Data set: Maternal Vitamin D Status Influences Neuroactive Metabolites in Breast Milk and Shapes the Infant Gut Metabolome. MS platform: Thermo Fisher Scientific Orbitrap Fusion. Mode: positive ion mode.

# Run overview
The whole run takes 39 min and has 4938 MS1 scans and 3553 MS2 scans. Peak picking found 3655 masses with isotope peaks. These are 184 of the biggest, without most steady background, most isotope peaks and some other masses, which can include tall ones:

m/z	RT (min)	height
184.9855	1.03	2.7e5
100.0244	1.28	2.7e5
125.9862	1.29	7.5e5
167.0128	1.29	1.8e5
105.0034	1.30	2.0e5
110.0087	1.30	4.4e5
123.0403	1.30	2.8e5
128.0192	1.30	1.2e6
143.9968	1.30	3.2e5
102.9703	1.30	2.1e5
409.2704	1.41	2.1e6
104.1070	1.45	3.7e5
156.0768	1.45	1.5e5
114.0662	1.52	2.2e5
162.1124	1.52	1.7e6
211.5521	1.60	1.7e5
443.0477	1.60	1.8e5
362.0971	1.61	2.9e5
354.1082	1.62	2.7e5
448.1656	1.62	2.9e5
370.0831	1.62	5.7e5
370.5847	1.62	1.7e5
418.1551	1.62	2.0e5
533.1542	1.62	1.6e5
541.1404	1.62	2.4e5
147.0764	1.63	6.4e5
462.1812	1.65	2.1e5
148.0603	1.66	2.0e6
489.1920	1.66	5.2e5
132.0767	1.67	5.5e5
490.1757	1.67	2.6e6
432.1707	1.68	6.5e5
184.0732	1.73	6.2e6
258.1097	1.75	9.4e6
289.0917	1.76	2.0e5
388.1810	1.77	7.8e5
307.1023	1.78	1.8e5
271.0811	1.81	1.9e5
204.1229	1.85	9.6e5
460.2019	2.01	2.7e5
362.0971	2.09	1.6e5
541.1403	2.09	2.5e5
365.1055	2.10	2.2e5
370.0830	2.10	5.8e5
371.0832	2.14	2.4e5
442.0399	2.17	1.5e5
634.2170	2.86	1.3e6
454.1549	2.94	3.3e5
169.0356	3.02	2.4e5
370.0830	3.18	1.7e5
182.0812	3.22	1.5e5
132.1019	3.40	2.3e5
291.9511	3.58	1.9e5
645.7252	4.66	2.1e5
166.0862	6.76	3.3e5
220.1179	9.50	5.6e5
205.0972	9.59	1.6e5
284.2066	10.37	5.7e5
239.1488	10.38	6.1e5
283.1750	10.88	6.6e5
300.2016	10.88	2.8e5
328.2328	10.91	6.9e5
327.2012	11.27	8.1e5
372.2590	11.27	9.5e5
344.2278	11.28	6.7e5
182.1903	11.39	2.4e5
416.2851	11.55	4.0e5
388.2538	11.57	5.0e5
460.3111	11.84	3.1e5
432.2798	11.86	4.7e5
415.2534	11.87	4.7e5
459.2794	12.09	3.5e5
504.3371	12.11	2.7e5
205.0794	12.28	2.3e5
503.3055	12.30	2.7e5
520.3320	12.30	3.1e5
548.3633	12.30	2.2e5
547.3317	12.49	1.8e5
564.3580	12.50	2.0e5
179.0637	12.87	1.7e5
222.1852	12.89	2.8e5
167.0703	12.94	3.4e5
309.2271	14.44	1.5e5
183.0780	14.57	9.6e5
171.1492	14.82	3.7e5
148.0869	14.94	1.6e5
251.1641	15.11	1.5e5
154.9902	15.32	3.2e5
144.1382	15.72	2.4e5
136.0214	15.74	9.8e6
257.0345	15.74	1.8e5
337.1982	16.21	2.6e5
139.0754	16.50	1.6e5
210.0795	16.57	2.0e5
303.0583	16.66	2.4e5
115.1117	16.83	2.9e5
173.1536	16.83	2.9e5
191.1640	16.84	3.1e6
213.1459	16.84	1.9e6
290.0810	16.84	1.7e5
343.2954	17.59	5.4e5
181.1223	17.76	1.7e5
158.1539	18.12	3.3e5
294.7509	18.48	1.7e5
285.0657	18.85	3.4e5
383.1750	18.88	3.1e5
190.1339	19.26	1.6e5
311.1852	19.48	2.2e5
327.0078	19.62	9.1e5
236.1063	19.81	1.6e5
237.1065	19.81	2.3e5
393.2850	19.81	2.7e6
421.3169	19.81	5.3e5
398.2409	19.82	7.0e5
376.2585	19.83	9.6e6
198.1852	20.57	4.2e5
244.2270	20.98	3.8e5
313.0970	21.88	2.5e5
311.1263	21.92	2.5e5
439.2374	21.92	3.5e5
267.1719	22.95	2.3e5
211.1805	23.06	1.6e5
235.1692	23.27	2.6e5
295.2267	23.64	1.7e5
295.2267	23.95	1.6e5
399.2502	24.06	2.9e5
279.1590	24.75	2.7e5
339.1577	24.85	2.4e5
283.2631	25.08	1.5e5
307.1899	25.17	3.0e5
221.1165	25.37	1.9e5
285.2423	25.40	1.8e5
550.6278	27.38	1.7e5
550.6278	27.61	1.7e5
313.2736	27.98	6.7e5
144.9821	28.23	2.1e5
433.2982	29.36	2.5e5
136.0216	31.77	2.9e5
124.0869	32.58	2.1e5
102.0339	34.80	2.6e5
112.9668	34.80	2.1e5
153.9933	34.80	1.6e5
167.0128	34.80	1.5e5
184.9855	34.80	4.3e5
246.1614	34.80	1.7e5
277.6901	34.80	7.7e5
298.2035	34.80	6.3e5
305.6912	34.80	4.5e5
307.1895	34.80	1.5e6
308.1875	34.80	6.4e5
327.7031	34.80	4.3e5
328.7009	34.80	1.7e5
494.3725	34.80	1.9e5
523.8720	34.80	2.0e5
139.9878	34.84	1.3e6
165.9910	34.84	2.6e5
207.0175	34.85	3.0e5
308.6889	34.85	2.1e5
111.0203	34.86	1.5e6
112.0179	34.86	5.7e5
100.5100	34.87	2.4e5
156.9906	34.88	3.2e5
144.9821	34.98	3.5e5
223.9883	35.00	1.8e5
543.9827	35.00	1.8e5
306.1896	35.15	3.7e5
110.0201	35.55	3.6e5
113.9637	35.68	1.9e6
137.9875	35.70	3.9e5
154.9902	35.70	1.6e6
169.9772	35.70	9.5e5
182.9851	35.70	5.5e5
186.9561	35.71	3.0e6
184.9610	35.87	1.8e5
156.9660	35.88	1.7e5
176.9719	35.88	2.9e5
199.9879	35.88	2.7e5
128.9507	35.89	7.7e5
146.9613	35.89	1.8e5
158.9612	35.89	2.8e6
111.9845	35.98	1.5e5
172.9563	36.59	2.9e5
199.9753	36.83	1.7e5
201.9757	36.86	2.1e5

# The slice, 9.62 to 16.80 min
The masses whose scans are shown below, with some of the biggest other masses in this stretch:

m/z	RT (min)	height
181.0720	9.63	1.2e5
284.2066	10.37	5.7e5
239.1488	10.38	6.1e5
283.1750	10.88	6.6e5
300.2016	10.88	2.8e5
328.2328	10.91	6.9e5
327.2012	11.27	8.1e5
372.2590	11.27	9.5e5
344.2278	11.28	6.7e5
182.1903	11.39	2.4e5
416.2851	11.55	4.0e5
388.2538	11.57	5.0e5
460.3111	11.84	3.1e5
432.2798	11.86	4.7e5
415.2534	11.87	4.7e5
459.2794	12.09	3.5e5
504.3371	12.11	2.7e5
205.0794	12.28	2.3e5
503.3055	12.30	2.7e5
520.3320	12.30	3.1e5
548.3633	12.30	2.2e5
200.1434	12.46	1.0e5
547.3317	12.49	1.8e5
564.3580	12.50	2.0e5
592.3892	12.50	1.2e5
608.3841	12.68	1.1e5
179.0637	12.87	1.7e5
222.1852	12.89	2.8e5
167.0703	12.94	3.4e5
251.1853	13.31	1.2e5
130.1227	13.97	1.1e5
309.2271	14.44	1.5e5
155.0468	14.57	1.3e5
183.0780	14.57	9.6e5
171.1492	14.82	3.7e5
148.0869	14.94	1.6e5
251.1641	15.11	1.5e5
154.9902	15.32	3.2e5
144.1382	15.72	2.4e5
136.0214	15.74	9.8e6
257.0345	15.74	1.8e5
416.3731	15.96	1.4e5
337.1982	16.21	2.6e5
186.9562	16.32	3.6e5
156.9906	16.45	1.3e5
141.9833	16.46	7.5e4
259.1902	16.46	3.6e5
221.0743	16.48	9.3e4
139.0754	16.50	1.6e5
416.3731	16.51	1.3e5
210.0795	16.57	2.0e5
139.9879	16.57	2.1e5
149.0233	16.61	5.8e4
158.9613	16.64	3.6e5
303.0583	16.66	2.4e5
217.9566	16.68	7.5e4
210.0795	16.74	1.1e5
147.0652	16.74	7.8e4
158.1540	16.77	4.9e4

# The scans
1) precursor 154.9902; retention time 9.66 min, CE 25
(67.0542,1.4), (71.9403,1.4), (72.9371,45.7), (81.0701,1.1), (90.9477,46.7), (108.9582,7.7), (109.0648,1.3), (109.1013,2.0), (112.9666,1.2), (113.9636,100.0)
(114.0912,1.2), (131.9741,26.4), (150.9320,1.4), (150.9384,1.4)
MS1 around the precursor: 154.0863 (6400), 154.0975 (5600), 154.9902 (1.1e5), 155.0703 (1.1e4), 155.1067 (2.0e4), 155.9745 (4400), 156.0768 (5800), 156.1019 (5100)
Likely inorganic or metal-containing ion.

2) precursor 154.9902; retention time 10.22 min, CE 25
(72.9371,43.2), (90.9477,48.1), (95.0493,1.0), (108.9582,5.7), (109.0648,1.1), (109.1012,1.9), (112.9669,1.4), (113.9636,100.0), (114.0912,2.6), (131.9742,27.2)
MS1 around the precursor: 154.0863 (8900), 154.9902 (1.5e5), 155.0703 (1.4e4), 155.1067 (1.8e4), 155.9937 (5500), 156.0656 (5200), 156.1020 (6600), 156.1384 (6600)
Likely inorganic or metal-containing ion.

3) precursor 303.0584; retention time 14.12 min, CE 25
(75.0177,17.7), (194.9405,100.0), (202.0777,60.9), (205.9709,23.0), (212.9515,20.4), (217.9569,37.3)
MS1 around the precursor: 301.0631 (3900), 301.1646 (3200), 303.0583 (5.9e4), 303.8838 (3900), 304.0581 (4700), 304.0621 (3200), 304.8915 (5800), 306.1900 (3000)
Likely inorganic or metal-containing ion.

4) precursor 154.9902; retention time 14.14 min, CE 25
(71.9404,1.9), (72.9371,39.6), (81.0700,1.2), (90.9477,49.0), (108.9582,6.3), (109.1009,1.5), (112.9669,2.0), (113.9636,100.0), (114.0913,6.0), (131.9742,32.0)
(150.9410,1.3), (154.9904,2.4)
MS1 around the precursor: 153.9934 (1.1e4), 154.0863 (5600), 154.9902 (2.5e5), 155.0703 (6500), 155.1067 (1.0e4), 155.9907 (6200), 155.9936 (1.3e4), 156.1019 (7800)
Likely inorganic or metal-containing ion.

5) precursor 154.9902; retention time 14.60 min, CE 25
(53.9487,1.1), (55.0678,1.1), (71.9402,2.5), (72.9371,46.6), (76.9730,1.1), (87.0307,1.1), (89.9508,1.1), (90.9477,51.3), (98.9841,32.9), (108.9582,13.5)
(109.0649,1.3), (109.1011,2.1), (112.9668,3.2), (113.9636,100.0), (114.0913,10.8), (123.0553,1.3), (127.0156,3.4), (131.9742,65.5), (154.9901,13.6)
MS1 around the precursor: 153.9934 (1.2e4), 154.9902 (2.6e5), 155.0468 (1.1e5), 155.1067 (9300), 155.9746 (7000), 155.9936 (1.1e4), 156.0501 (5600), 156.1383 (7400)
Likely inorganic or metal-containing ion.

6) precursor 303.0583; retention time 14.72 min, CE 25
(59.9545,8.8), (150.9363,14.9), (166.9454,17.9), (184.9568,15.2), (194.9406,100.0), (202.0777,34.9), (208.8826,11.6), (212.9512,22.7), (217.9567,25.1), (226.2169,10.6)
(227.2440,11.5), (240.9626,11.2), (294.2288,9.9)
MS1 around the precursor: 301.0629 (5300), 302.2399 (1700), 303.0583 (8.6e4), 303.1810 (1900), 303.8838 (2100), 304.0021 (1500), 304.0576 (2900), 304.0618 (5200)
Likely inorganic or metal-containing ion.

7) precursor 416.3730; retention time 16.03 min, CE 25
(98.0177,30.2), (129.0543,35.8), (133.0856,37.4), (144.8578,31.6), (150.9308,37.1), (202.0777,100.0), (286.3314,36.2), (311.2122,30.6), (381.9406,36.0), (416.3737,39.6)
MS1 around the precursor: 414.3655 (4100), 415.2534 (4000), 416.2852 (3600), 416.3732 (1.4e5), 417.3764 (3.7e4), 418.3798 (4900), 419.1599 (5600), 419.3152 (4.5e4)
Tentative composition C24H50NO4+.

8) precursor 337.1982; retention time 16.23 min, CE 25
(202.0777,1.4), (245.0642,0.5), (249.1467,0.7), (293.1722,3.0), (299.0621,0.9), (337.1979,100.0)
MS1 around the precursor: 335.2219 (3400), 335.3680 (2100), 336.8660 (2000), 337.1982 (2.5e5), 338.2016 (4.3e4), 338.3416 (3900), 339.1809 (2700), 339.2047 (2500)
Tentative composition C17H30NaO5+.
Peaks: m/z 249.1467 C13H22NaO3+ (loss of C4H8O2); m/z 293.1722 C15H26NaO4+ (loss of C2H4O); m/z 337.1979 C17H30NaO5+ precursor

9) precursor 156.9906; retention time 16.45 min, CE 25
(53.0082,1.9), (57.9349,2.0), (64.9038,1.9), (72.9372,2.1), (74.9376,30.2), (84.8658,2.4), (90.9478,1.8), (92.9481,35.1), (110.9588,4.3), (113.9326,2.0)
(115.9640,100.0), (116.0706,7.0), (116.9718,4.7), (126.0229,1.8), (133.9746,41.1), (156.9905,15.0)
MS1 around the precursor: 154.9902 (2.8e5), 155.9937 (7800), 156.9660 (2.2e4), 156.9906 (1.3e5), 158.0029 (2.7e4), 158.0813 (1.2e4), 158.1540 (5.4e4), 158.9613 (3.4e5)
Likely inorganic or metal-containing ion.

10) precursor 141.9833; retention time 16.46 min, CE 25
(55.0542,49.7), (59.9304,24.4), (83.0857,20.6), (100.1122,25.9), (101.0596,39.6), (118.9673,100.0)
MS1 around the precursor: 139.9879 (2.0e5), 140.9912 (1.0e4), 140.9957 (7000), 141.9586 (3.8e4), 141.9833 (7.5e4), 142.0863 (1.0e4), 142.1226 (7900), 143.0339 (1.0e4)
Unassigned.

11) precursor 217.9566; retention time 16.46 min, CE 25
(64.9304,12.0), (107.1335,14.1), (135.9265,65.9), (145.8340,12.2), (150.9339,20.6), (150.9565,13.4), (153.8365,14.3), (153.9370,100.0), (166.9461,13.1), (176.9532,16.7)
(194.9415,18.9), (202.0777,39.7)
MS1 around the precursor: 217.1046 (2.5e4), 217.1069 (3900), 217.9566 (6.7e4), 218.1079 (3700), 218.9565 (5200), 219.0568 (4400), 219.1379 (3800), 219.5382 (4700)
Likely inorganic or metal-containing ion.

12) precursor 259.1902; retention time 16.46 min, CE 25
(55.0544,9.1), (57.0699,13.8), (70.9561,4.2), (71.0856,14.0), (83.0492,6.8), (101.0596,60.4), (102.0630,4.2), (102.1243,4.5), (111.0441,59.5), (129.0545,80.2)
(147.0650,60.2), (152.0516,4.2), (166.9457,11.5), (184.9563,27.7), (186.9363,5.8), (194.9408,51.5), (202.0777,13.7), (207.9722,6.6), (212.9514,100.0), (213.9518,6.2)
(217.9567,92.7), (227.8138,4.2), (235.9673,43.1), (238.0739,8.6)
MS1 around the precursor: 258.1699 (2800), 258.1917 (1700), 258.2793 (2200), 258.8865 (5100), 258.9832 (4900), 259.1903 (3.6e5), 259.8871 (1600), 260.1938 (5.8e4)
Ion C14H27O4+, likely [M+H]+ of C14H26O4; structure open. Much of the strong signal is not assigned to this ion.

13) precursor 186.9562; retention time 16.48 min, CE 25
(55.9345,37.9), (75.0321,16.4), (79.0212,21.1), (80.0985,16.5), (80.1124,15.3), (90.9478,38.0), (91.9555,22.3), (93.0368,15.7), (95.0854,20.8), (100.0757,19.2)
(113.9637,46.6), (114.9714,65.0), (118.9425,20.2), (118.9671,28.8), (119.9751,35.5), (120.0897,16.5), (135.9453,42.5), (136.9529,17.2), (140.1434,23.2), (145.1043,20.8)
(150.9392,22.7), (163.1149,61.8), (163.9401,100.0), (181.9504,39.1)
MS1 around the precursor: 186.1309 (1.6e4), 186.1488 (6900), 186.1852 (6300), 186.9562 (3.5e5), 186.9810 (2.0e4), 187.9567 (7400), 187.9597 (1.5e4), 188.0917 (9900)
Likely inorganic or metal-containing ion.

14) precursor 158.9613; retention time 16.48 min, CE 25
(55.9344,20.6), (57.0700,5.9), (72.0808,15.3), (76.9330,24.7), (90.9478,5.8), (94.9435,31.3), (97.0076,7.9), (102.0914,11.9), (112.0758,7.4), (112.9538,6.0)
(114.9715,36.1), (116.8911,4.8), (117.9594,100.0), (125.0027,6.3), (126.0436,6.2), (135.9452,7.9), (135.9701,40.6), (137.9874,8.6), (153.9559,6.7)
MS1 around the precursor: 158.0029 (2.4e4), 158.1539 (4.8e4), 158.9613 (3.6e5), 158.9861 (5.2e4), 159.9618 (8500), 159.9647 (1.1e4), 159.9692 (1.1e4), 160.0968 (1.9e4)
Likely salt cluster ion.

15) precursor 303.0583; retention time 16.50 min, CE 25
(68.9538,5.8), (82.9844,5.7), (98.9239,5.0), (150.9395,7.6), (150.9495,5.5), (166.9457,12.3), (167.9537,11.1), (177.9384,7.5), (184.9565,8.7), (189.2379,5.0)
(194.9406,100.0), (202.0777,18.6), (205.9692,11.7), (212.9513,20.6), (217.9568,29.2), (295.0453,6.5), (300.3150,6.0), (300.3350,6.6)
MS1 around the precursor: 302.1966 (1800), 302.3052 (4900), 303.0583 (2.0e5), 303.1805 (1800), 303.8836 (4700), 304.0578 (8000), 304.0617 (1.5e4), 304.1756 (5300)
Likely inorganic or metal-containing ion.

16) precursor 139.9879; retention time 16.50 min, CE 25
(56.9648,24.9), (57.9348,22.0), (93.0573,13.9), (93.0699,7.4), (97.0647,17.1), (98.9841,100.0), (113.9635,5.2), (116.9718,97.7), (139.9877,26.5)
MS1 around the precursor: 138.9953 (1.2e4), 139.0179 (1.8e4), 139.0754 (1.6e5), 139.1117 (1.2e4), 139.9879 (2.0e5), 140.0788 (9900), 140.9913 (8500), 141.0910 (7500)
Likely inorganic or metal-containing ion. This scan alone may not settle the call.

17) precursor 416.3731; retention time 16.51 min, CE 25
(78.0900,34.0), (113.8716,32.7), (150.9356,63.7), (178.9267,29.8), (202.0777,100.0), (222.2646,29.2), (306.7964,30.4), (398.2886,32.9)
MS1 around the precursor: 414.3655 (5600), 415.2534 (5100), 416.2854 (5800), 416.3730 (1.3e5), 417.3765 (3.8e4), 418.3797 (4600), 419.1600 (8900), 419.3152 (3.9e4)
Tentative composition C24H50NO4+. Much of the strong signal is not assigned to this ion.

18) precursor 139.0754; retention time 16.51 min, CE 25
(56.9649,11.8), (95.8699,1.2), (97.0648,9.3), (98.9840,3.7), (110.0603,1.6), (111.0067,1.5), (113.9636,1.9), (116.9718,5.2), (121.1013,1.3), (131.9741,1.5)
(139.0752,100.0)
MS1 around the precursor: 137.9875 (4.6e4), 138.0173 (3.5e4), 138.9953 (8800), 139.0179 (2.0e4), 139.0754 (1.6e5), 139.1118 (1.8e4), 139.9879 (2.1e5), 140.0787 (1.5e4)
Tentative composition C8H11O2+.

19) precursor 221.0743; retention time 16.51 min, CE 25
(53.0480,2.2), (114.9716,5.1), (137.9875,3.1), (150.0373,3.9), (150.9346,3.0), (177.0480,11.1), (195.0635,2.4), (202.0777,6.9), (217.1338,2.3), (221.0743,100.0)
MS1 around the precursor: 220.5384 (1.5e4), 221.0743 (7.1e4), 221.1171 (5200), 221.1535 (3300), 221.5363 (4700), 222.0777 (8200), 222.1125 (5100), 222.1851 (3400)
Tentative composition C11H13N2OS+. The call may need more than this one scan.

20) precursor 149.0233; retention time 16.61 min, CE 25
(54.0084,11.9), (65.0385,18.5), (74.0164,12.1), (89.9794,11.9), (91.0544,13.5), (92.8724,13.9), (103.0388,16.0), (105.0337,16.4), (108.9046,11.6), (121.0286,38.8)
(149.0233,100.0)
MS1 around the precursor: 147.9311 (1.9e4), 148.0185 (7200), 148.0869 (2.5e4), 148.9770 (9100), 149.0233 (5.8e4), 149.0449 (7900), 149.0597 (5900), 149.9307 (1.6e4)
Tentative composition C8H5O3+.

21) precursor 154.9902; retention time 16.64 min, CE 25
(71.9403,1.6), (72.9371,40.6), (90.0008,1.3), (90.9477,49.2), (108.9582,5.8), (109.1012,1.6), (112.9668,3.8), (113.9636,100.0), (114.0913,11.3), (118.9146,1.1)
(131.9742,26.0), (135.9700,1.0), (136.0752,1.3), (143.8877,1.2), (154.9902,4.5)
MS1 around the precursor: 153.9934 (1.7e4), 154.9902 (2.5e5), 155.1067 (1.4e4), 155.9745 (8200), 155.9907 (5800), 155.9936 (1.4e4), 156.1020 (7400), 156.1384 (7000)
Likely inorganic or metal-containing ion.

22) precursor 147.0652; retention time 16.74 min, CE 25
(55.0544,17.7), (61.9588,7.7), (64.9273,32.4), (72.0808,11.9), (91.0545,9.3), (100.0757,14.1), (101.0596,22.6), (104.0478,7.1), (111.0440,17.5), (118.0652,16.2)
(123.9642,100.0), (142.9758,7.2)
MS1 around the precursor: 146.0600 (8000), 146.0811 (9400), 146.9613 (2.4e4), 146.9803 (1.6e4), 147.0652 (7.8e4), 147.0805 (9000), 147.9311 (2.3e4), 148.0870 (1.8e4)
Ion formula C6H11O4+; adduct and structure open. Possibly formed in the source. Much of the strong signal is not assigned to this ion.

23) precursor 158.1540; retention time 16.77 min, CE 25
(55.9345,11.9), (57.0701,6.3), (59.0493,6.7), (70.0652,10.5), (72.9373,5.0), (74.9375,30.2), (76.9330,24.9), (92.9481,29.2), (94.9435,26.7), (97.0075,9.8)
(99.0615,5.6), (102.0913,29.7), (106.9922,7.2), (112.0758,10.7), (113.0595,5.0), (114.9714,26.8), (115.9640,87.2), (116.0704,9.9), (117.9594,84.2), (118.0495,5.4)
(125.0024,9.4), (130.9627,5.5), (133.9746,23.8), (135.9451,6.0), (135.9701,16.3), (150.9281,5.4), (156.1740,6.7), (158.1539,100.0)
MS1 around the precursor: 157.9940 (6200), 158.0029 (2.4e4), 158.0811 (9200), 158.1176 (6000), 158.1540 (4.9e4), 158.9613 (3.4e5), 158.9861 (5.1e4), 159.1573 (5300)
Tentative composition C9H20NO+. The call may need more than this one scan. Much of the strong signal is not assigned to this ion. The spectrum may be mixed.

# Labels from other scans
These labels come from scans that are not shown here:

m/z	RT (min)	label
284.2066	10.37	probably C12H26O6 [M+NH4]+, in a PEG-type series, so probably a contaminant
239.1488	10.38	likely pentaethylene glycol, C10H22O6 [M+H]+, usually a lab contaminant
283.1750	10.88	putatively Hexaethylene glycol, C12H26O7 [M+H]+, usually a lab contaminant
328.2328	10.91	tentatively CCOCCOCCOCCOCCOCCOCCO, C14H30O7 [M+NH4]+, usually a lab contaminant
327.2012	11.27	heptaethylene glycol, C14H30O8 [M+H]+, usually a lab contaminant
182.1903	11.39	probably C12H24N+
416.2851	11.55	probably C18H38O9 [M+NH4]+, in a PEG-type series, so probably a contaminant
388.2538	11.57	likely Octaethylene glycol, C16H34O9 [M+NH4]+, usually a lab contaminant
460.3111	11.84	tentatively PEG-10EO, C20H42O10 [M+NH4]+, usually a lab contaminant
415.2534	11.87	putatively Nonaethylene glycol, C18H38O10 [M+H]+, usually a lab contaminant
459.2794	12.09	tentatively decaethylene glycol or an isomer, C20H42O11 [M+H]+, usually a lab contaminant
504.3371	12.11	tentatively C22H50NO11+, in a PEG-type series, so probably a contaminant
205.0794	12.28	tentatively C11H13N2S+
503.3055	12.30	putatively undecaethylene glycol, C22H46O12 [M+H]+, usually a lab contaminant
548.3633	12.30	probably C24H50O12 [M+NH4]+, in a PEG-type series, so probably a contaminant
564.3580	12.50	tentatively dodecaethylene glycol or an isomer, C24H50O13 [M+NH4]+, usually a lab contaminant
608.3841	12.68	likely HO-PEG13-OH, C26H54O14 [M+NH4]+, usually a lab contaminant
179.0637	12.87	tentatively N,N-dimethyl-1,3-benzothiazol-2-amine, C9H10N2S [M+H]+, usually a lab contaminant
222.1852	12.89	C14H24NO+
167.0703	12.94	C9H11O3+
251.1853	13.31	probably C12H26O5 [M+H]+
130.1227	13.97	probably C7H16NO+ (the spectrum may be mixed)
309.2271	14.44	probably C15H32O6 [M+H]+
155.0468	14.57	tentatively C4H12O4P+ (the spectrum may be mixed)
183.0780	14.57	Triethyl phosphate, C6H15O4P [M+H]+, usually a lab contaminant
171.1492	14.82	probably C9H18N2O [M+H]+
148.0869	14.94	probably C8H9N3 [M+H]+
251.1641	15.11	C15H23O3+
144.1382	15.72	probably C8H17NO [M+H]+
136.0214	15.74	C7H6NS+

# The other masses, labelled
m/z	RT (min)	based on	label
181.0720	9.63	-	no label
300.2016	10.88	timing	probably [M+NH4]+ of the molecule that gives 283.1750 (putatively Hexaethylene glycol), usually a lab contaminant
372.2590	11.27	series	probably an ethoxylated polymer, in a series 44.026 Da apart in neutral mass
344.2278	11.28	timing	probably [M+NH4]+ of the molecule that gives 327.2012 (heptaethylene glycol), usually a lab contaminant
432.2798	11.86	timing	probably [M+NH4]+ of the molecule that gives 415.2534 (putatively Nonaethylene glycol), usually a lab contaminant
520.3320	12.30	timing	probably [M+NH4]+ of the molecule that gives 503.3055 (putatively undecaethylene glycol), usually a lab contaminant
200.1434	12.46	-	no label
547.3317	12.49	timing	probably [M+H]+ of the molecule that gives 564.3580 (tentatively dodecaethylene glycol or an isomer), usually a lab contaminant
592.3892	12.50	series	probably an ethoxylated polymer, in a series 44.026 Da apart in neutral mass
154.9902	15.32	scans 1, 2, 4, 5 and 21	probably an inorganic or metal-containing ion
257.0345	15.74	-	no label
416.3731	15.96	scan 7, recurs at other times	tentatively C24H50NO4+ (perhaps background, or a peak's tail)
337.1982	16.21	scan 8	tentatively C17H30NaO5+
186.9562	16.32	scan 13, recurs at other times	probably an inorganic or metal-containing ion (perhaps background, or a peak's tail)
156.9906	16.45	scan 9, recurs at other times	probably an inorganic or metal-containing ion (perhaps background, or a peak's tail)
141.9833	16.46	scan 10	no label
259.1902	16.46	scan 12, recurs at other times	probably C14H26O4 [M+H]+ (the spectrum may be mixed) (perhaps background, or a peak's tail)
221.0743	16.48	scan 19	tentatively C11H13N2OS+
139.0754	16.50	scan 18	tentatively C8H11O2+
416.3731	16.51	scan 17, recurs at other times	tentatively C24H50NO4+ (the spectrum may be mixed) (perhaps background, or a peak's tail)
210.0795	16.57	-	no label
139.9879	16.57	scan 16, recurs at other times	probably an inorganic or metal-containing ion (perhaps background, or a peak's tail)
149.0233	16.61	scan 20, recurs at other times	tentatively C8H5O3+ (perhaps background, or a peak's tail)
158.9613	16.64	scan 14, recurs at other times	probably a salt cluster ion (perhaps background, or a peak's tail)
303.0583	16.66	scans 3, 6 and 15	probably an inorganic or metal-containing ion
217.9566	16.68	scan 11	probably an inorganic or metal-containing ion
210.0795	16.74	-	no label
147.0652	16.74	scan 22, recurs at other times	probably C6H11O4+ (the spectrum may be mixed) (perhaps background, or a peak's tail)
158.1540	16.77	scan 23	tentatively C9H20NO+ (the spectrum may be mixed)

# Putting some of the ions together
- At 10.88 min, 2 masses probably come from one molecule, putatively Hexaethylene glycol (C12H26O7), usually a lab contaminant: 283.1750 [M+H]+ and 300.2016 [M+NH4]+.
- At 11.27 min, 2 masses probably come from one molecule, heptaethylene glycol (C14H30O8), usually a lab contaminant: 327.2012 [M+H]+ and 344.2278 [M+NH4]+.
- At 11.87 min, 2 masses probably come from one molecule, putatively Nonaethylene glycol (C18H38O10), usually a lab contaminant: 415.2534 [M+H]+ and 432.2798 [M+NH4]+.
- At 12.30 min, 2 masses probably come from one molecule, putatively undecaethylene glycol (C22H46O12), usually a lab contaminant: 503.3055 [M+H]+ and 520.3320 [M+NH4]+.
- At 12.50 min, 2 masses probably come from one molecule, tentatively dodecaethylene glycol or an isomer (C24H50O13), usually a lab contaminant: 564.3580 [M+NH4]+ and 547.3317 [M+H]+.